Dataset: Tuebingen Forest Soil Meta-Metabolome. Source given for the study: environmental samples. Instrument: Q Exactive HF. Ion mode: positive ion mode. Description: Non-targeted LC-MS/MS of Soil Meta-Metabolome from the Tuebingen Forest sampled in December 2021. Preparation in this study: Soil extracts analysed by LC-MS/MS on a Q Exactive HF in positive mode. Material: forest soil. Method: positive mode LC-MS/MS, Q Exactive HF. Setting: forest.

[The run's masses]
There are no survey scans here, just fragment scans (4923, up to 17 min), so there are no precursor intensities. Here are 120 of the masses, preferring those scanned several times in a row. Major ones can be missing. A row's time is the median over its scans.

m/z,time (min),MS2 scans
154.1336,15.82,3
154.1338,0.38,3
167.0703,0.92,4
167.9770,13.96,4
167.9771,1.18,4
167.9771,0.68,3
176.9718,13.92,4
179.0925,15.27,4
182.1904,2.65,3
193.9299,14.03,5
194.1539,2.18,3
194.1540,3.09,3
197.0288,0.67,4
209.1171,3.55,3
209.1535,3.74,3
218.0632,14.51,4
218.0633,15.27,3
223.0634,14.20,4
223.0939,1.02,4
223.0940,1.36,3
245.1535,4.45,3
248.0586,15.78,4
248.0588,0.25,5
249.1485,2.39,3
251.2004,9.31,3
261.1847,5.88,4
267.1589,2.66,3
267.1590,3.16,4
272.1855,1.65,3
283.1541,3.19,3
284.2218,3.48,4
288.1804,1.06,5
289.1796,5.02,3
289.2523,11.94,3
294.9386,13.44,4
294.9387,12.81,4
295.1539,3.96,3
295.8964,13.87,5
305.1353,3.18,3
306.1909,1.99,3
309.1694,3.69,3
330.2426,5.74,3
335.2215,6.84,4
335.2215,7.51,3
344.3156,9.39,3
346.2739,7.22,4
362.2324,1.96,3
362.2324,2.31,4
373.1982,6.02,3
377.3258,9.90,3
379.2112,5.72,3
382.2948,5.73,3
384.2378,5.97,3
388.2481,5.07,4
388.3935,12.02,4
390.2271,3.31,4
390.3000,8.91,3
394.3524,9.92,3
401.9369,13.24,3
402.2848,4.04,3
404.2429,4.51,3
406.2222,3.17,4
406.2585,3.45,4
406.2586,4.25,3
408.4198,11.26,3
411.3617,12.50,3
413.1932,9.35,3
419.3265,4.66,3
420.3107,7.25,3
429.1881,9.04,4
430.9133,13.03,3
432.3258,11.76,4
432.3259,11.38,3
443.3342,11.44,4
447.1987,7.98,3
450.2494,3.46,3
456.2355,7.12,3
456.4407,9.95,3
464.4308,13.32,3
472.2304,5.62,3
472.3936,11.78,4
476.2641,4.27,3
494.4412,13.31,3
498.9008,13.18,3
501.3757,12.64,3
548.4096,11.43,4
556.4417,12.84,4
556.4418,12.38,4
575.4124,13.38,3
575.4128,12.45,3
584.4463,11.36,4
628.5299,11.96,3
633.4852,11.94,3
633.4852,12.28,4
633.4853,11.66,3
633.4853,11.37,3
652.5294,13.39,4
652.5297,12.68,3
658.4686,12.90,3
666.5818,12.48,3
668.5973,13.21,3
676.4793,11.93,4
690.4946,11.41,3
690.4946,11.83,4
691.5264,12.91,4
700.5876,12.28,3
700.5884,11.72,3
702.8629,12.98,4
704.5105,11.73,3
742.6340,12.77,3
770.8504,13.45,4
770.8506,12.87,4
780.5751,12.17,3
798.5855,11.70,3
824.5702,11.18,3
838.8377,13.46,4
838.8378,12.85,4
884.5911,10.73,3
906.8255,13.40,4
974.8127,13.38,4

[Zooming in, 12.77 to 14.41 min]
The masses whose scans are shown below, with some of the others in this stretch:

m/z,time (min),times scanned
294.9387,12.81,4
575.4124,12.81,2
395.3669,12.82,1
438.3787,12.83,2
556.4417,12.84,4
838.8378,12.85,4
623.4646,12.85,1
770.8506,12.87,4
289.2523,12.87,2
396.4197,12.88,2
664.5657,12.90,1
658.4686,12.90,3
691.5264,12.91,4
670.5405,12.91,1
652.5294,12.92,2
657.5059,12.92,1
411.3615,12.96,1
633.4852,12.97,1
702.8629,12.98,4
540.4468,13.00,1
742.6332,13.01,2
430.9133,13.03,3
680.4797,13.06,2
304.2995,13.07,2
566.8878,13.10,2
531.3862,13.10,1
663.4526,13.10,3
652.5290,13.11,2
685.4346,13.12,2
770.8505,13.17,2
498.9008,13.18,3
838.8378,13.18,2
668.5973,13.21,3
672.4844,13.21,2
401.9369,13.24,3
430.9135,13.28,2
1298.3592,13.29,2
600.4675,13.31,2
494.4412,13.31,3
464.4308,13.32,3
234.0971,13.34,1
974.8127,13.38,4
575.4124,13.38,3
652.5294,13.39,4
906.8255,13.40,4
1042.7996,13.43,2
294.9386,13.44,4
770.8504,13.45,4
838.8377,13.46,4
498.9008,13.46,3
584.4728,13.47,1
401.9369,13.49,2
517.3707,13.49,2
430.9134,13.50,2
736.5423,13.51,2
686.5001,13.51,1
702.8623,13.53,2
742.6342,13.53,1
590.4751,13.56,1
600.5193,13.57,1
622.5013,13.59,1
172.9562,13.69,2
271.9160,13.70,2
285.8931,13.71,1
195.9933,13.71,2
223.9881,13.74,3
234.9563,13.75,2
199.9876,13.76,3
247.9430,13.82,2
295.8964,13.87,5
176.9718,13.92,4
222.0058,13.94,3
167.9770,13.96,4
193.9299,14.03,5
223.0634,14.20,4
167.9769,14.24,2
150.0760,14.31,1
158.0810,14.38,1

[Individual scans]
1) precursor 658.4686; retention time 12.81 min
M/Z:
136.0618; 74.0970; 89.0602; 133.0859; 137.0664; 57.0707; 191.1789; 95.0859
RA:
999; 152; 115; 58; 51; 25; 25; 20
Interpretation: Small ions: 136.0618 C5H6N5+, 89.0602 C4H9O2+, 74.0970 C4H12N+. Often a marker: 136.0618 (protonated adenine); isomers are possible.

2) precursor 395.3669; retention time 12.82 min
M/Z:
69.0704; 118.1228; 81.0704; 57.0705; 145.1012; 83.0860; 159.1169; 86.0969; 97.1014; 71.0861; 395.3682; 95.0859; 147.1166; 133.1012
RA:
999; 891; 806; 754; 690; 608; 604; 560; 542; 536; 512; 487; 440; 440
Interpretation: Small ions: 118.1228 C6H16NO+, 97.1014 C7H13+, 95.0859 C7H11+, 86.0969 C5H12N+, 83.0860 C6H11+, 81.0704 C6H9+, 71.0861 C5H11+, 69.0704 C5H9+. Often a marker: 86.0969 (leucine or isoleucine immonium); isomers are possible.

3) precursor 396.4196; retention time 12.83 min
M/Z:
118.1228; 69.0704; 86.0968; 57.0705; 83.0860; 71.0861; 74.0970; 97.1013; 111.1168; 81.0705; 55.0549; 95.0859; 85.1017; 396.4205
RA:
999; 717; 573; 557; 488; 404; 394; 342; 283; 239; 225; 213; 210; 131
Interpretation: Likely formula C26H53NO ([M+H]+, ion C26H54NO+). (p = 0.71). Class: Prenol lipids.
Peak formulas, by exact mass: m/z 396.4205 C26H54NO+ (precursor) | m/z 118.1228 C6H16NO+ | m/z 111.1168 C8H15+ | m/z 97.1013 C7H13+ | m/z 95.0859 C7H11+ | m/z 86.0968 C5H12N+ | m/z 85.1017 C6H13+ | m/z 83.0860 C6H11+ | m/z 81.0705 C6H9+ | m/z 74.0970 C4H12N+ | m/z 71.0861 C5H11+ | m/z 69.0704 C5H9+ | m/z 57.0705 C4H9+ | m/z 55.0549 C4H7+

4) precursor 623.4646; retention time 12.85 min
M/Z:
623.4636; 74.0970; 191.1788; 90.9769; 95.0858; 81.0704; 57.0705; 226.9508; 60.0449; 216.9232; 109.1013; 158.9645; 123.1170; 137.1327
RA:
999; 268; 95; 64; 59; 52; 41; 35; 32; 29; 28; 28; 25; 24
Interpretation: Small ions: 137.1327 C10H17+, 109.1013 C8H13+, 95.0858 C7H11+, 81.0704 C6H9+, 74.0970 C4H12N+, 60.0449 C2H6NO+.

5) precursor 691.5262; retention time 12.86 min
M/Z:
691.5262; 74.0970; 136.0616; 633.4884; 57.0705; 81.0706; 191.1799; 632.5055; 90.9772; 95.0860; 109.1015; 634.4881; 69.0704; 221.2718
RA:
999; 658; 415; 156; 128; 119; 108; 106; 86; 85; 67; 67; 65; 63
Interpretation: Small ions: 136.0616 C5H6N5+, 109.1015 C8H13+, 95.0860 C7H11+, 74.0970 C4H12N+, 69.0704 C5H9+. Often a marker: 136.0616 (protonated adenine); isomers are possible.

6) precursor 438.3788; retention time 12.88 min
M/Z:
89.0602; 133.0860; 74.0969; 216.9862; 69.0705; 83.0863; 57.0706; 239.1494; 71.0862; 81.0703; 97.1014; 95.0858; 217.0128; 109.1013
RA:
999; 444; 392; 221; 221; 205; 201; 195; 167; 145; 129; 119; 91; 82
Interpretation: Ion formula C23H52NO6+; adduct and structure open. (p = 0.97). Class: Organooxygen compounds.
Peak formulas, by exact mass: m/z 239.1494 C10H23O6+ | m/z 109.1013 C8H13+ | m/z 97.1014 C7H13+ | m/z 95.0858 C7H11+ | m/z 83.0863 C6H11+ | m/z 81.0703 C6H9+ | m/z 71.0862 C5H11+ | m/z 69.0705 C5H9+ | m/z 57.0706 C4H9+

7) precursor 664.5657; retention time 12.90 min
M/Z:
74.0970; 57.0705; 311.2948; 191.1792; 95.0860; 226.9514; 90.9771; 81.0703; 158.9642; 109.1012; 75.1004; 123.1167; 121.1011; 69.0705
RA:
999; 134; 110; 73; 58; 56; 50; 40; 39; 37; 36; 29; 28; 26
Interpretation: Candidate ion formulas, none certain: C44H74NO3+ 0.69. Assuming C44H74NO3+: fragment formulas: 311.2948 C20H39O2+, 191.1792 C14H23+, 95.0860 C7H11+, 81.0703 C6H9+, 57.0705 C4H9+.

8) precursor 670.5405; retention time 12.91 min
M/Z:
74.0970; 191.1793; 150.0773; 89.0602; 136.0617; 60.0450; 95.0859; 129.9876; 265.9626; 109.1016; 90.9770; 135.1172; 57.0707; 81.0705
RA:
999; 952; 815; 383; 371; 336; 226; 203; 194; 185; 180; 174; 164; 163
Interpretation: Ion formula probably C42H72NO5+. (p = 0.61).
Peak formulas, by exact mass: m/z 191.1793 C14H23+ | m/z 109.1016 C8H13+ | m/z 95.0859 C7H11+ | m/z 81.0705 C6H9+ | m/z 57.0707 C4H9+

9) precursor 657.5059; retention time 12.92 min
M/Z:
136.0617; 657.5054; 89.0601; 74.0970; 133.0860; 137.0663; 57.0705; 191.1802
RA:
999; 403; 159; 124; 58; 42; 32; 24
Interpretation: Ion formula probably C37H65N6O4+. (p = 0.53).
Peak formulas, by exact mass: m/z 657.5054 C37H65N6O4+ (precursor) | m/z 136.0617 C5H6N5+ | m/z 74.0970 C4H12N+

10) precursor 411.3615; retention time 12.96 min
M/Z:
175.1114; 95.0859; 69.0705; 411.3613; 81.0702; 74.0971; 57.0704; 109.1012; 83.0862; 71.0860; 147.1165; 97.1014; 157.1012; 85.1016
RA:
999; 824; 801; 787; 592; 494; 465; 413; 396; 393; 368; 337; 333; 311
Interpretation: Ion formula C29H47O+; adduct and structure open. (p = 1.00). Class: Steroids and steroid derivatives.
Peak formulas, by exact mass: m/z 411.3613 C29H47O+ (precursor) | m/z 175.1114 C12H15O+ | m/z 109.1012 C8H13+ | m/z 97.1014 C7H13+ | m/z 95.0859 C7H11+ | m/z 85.1016 C6H13+ | m/z 83.0862 C6H11+ | m/z 81.0702 C6H9+ | m/z 71.0860 C5H11+ | m/z 69.0705 C5H9+ | m/z 57.0704 C4H9+

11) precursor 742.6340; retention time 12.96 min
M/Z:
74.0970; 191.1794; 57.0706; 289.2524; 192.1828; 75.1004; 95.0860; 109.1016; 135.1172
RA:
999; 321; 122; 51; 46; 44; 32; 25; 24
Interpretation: Ion formula probably C47H84NO5+. (p = 0.51).
Peak formulas, by exact mass: m/z 289.2524 C20H33O+ | m/z 191.1794 C14H23+ | m/z 57.0706 C4H9+

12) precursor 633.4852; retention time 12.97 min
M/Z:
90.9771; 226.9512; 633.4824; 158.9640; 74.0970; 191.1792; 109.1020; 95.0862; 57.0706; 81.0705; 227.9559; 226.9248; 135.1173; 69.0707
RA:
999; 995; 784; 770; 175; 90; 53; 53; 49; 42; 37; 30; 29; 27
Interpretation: Small ions: 95.0862 C7H11+, 74.0970 C4H12N+.

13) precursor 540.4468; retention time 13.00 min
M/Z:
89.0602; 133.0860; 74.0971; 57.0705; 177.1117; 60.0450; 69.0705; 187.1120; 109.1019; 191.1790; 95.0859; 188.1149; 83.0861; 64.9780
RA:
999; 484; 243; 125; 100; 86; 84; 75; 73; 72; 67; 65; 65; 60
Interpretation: Ion formula C28H62NO8+; adduct and structure open. (p = 0.94). Class: Organooxygen compounds.
Peak formulas, by exact mass: m/z 191.1790 C14H23+ | m/z 187.1120 C13H15O+ | m/z 109.1019 C8H13+ | m/z 95.0859 C7H11+ | m/z 83.0861 C6H11+ | m/z 69.0705 C5H9+ | m/z 57.0705 C4H9+

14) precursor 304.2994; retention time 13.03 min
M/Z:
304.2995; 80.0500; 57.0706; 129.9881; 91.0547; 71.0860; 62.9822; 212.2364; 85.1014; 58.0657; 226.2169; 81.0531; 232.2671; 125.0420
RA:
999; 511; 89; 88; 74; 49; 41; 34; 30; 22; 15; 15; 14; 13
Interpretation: Cetylpyridinium, CCCCCCCCCCCCCCCC[n+]1ccccc1 or a close isomer (C21H38N, [M]+). (p = 0.93). Class: Pyridines and derivatives.
Peak formulas, by exact mass: m/z 304.2995 C21H38N+ (precursor) | m/z 91.0547 C7H7+ | m/z 85.1014 C6H13+ | m/z 80.0500 C5H6N+ | m/z 71.0860 C5H11+ | m/z 58.0657 C3H8N+ | m/z 57.0706 C4H9+

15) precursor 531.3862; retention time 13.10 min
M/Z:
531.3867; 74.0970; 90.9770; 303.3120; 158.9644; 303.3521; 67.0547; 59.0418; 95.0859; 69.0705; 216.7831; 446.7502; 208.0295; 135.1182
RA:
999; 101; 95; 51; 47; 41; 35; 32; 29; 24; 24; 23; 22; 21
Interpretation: Ion formula C27H56NaO8+; adduct and structure open. This ion alone may not settle the call.

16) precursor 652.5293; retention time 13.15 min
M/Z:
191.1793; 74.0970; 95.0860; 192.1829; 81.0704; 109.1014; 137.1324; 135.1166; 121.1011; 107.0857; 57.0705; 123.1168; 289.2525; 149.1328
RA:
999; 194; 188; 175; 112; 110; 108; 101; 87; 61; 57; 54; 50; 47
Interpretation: Ion formula probably C42H70NO4+. (p = 0.61).
Peak formulas, by exact mass: m/z 289.2525 C20H33O+ | m/z 191.1793 C14H23+ | m/z 149.1328 C11H17+ | m/z 137.1324 C10H17+ | m/z 109.1014 C8H13+ | m/z 107.0857 C8H11+ | m/z 95.0860 C7H11+ | m/z 81.0704 C6H9+ | m/z 74.0970 C4H12N+ | m/z 57.0705 C4H9+

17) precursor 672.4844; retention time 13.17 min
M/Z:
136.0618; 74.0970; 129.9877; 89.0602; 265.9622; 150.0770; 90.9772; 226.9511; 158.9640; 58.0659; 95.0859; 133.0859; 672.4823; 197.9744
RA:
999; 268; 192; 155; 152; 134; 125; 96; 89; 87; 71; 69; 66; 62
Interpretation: Small ions: 136.0618 C5H6N5+, 95.0859 C7H11+, 89.0602 C4H9O2+, 74.0970 C4H12N+. Often a marker: 136.0618 (protonated adenine), 89.0602 (polyethylene glycol unit); isomers are possible.

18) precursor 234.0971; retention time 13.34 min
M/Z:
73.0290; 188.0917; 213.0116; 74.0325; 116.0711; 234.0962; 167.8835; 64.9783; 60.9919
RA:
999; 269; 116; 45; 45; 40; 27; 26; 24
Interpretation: Ion formula C9H16NO6+; adduct and structure open. (p = 0.99). Class: Carboxylic acids and derivatives.
Peak formulas, by exact mass: m/z 234.0962 C9H16NO6+ (precursor) | m/z 188.0917 C8H14NO4+ (CH2O2 lost) | m/z 116.0711 C5H10NO2+ | m/z 73.0290 C3H5O2+
Chance of each structure for C9H15NO6 [M+H]+: 2-[bis(2-formyloxyethyl)amino]ethyl formate, O=COCCN(CCOC=O)CCOC=O, p=42% | 3-[bis(2-formyloxyethyl)amino]propanoic acid, O=COCCN(CCOC=O)CCC(=O)O, p=5% | 3-[bis(2-carboxyethyl)amino]propanoic acid, O=C(O)CCN(CCC(=O)O)CCC(=O)O, p=4% | something else, p=49%

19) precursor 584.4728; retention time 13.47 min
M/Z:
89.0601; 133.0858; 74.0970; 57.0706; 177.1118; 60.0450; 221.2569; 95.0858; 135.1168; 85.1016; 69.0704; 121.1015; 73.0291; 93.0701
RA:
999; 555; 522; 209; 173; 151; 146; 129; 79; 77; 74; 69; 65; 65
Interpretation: Ion formula C30H66NO9+; adduct and structure open. (p = 0.97). Class: Organooxygen compounds.
Peak formulas, by exact mass: m/z 177.1118 C8H17O4+ | m/z 95.0858 C7H11+ | m/z 93.0701 C7H9+ | m/z 89.0601 C4H9O2+ | m/z 85.1016 C6H13+ | m/z 73.0291 C3H5O2+ | m/z 69.0704 C5H9+ | m/z 57.0706 C4H9+

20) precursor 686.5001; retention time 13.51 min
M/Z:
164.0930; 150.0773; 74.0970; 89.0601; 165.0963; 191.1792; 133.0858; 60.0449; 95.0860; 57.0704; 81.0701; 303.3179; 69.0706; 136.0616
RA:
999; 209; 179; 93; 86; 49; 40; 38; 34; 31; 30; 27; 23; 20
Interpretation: Small ions: 164.0930 C7H10N5+, 150.0773 C6H8N5+, 89.0601 C4H9O2+, 74.0970 C4H12N+.

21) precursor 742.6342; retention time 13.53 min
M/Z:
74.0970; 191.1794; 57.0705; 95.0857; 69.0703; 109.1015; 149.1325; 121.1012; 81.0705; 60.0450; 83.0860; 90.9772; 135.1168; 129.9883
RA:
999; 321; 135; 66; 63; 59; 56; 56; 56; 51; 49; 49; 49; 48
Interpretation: Ion formula probably C47H84NO5+. (p = 0.51).
Peak formulas, by exact mass: m/z 191.1794 C14H23+ | m/z 149.1325 C11H17+ | m/z 109.1015 C8H13+ | m/z 95.0857 C7H11+ | m/z 83.0860 C6H11+ | m/z 81.0705 C6H9+ | m/z 69.0703 C5H9+ | m/z 57.0705 C4H9+

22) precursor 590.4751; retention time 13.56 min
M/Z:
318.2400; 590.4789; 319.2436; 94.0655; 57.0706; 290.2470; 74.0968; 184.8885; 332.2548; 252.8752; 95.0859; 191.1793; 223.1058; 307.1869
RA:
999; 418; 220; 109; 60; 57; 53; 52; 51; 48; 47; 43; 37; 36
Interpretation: Small ions: 94.0655 C6H8N+, 74.0968 C4H12N+.

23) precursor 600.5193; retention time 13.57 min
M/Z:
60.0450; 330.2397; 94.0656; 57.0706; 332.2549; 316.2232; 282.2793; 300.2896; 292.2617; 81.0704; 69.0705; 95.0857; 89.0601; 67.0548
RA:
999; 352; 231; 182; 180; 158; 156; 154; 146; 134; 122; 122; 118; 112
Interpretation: Small ions: 95.0857 C7H11+, 94.0656 C6H8N+, 89.0601 C4H9O2+, 81.0704 C6H9+.

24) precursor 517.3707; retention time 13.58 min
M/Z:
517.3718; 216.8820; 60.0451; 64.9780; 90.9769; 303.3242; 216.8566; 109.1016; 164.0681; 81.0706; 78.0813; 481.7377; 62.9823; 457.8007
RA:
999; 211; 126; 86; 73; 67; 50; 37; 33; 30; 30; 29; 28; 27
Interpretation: Ion formula C26H54NaO8+; adduct and structure open. This ion alone may not settle the call.

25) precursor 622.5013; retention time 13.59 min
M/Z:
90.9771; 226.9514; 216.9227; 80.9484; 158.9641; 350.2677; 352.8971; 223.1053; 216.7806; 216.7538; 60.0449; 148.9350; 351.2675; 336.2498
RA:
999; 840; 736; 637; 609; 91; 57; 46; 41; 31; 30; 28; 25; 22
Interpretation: Reads as inorganic or metal-containing ion. (p = 0.65)

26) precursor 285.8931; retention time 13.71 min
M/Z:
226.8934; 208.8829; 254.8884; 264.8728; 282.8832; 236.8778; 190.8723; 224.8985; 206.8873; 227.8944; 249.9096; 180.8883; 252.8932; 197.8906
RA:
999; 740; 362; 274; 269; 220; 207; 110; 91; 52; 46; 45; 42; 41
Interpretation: Reads as inorganic or metal-containing ion. (p = 0.80)

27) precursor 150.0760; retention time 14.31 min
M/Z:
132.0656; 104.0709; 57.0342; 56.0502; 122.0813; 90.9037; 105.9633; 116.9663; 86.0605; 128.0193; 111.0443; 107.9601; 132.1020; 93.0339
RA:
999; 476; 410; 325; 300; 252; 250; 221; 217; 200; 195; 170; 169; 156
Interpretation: Likely formula C5H11NO4 ([M+H]+, ion C5H12NO4+). (p = 0.93).
Peak formulas, by exact mass: m/z 132.0656 C5H10NO3+ (H2O lost) | m/z 122.0813 C4H12NO3+ (CO lost) | m/z 104.0709 C4H10NO2+ (CH2O2 lost) | m/z 86.0605 C4H8NO+ (CH2O2 + H2O lost) | m/z 57.0342 C3H5O+ (C2H7NO3 lost) | m/z 56.0502 C3H6N+ (C2H6O4 lost)

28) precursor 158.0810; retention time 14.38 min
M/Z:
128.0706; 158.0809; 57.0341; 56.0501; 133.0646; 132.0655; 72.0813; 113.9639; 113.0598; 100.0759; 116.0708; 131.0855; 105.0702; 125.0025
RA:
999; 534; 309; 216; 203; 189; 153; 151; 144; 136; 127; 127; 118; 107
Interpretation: Ion formula C7H12NO3+; adduct and structure open. (p = 0.97).
Peak formulas, by exact mass: m/z 158.0809 C7H12NO3+ (precursor) | m/z 132.0655 C5H10NO3+ (C2H2 lost) | m/z 128.0706 C6H10NO2+ (CH2O lost) | m/z 116.0708 C5H10NO2+ (C2H2O lost) | m/z 113.0598 C6H9O2+ (CH3NO lost) | m/z 100.0759 C5H10NO+ (C2H2O2 lost) | m/z 72.0813 C4H10N+ (C3H2O3 lost) | m/z 57.0341 C3H5O+ | m/z 56.0501 C3H6N+

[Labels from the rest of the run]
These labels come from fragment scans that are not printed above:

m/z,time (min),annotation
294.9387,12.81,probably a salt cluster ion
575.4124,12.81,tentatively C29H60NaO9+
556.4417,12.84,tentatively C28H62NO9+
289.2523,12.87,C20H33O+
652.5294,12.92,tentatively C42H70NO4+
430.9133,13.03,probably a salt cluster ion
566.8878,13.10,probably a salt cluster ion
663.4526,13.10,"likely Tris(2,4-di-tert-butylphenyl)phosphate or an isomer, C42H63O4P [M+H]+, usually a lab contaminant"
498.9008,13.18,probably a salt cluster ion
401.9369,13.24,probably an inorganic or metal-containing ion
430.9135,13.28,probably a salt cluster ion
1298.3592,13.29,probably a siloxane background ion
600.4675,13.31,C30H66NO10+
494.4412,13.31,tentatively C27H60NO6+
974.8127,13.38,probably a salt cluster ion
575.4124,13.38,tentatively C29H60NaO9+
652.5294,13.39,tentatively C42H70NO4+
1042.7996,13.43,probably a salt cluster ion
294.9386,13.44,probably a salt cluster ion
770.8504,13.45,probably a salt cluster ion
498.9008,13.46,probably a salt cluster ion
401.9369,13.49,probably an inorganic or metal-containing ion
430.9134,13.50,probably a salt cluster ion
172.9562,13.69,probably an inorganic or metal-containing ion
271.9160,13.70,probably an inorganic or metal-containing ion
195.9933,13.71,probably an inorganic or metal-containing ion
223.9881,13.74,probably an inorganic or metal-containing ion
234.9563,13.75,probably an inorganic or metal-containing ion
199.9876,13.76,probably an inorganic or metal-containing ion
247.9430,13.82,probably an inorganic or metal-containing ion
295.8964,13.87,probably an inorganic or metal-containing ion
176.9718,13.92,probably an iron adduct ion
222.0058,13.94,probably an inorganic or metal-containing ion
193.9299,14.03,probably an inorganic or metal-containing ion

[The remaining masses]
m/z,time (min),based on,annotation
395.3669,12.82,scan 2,not assigned
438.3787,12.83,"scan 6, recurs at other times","C23H52NO6+ (perhaps background, or a peak's tail)"
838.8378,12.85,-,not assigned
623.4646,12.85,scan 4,not assigned
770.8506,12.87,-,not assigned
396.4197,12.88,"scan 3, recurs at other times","probably C26H53NO [M+H]+ (perhaps background, or a peak's tail)"
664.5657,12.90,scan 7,not assigned
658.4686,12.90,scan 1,not assigned
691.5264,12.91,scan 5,not assigned
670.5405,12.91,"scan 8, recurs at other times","tentatively C42H72NO5+ (perhaps background, or a peak's tail)"
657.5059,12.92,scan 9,tentatively C37H65N6O4+
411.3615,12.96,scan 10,C29H47O+
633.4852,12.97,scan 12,not assigned
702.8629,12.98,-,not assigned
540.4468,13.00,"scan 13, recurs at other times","C28H62NO8+ (perhaps background, or a peak's tail)"
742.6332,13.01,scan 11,tentatively C47H84NO5+
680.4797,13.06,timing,"probably [M+NH4]+ of the molecule that gives 663.4526 (likely Tris(2,4-di-tert-butylphenyl)phosphate or an isomer), usually a lab contaminant"
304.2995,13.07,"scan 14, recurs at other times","Cetylpyridinium or an isomer, C21H38N [M]+, usually a lab contaminant (perhaps background, or a peak's tail)"
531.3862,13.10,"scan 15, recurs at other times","probably C27H56NaO8+ (perhaps background, or a peak's tail)"
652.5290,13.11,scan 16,tentatively C42H70NO4+
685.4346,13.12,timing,"probably [M+Na]+ of the molecule that gives 663.4526 (likely Tris(2,4-di-tert-butylphenyl)phosphate or an isomer), usually a lab contaminant"
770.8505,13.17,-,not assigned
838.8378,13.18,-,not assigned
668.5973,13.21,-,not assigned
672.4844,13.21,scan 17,not assigned
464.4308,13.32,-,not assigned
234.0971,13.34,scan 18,C9H16NO6+
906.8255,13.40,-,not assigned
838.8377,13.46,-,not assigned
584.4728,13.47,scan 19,C30H66NO9+
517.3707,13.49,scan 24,probably C26H54NaO8+
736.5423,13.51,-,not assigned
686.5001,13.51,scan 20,not assigned
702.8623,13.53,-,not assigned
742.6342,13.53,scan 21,tentatively C47H84NO5+
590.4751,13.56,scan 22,not assigned
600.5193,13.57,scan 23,not assigned
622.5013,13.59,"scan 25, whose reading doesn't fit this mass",not assigned
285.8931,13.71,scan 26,probably an inorganic or metal-containing ion
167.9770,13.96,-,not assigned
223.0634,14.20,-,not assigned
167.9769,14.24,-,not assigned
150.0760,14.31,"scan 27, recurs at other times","probably C5H11NO4 [M+H]+ (perhaps background, or a peak's tail)"
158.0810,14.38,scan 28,C7H12NO3+

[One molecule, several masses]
- At 13.10 min, 3 masses probably come from one molecule, likely Tris(2,4-di-tert-butylphenyl)phosphate or an isomer (C42H63O4P), usually a lab contaminant: 663.4526 [M+H]+, 685.4346 [M+Na]+ and 680.4797 [M+NH4]+.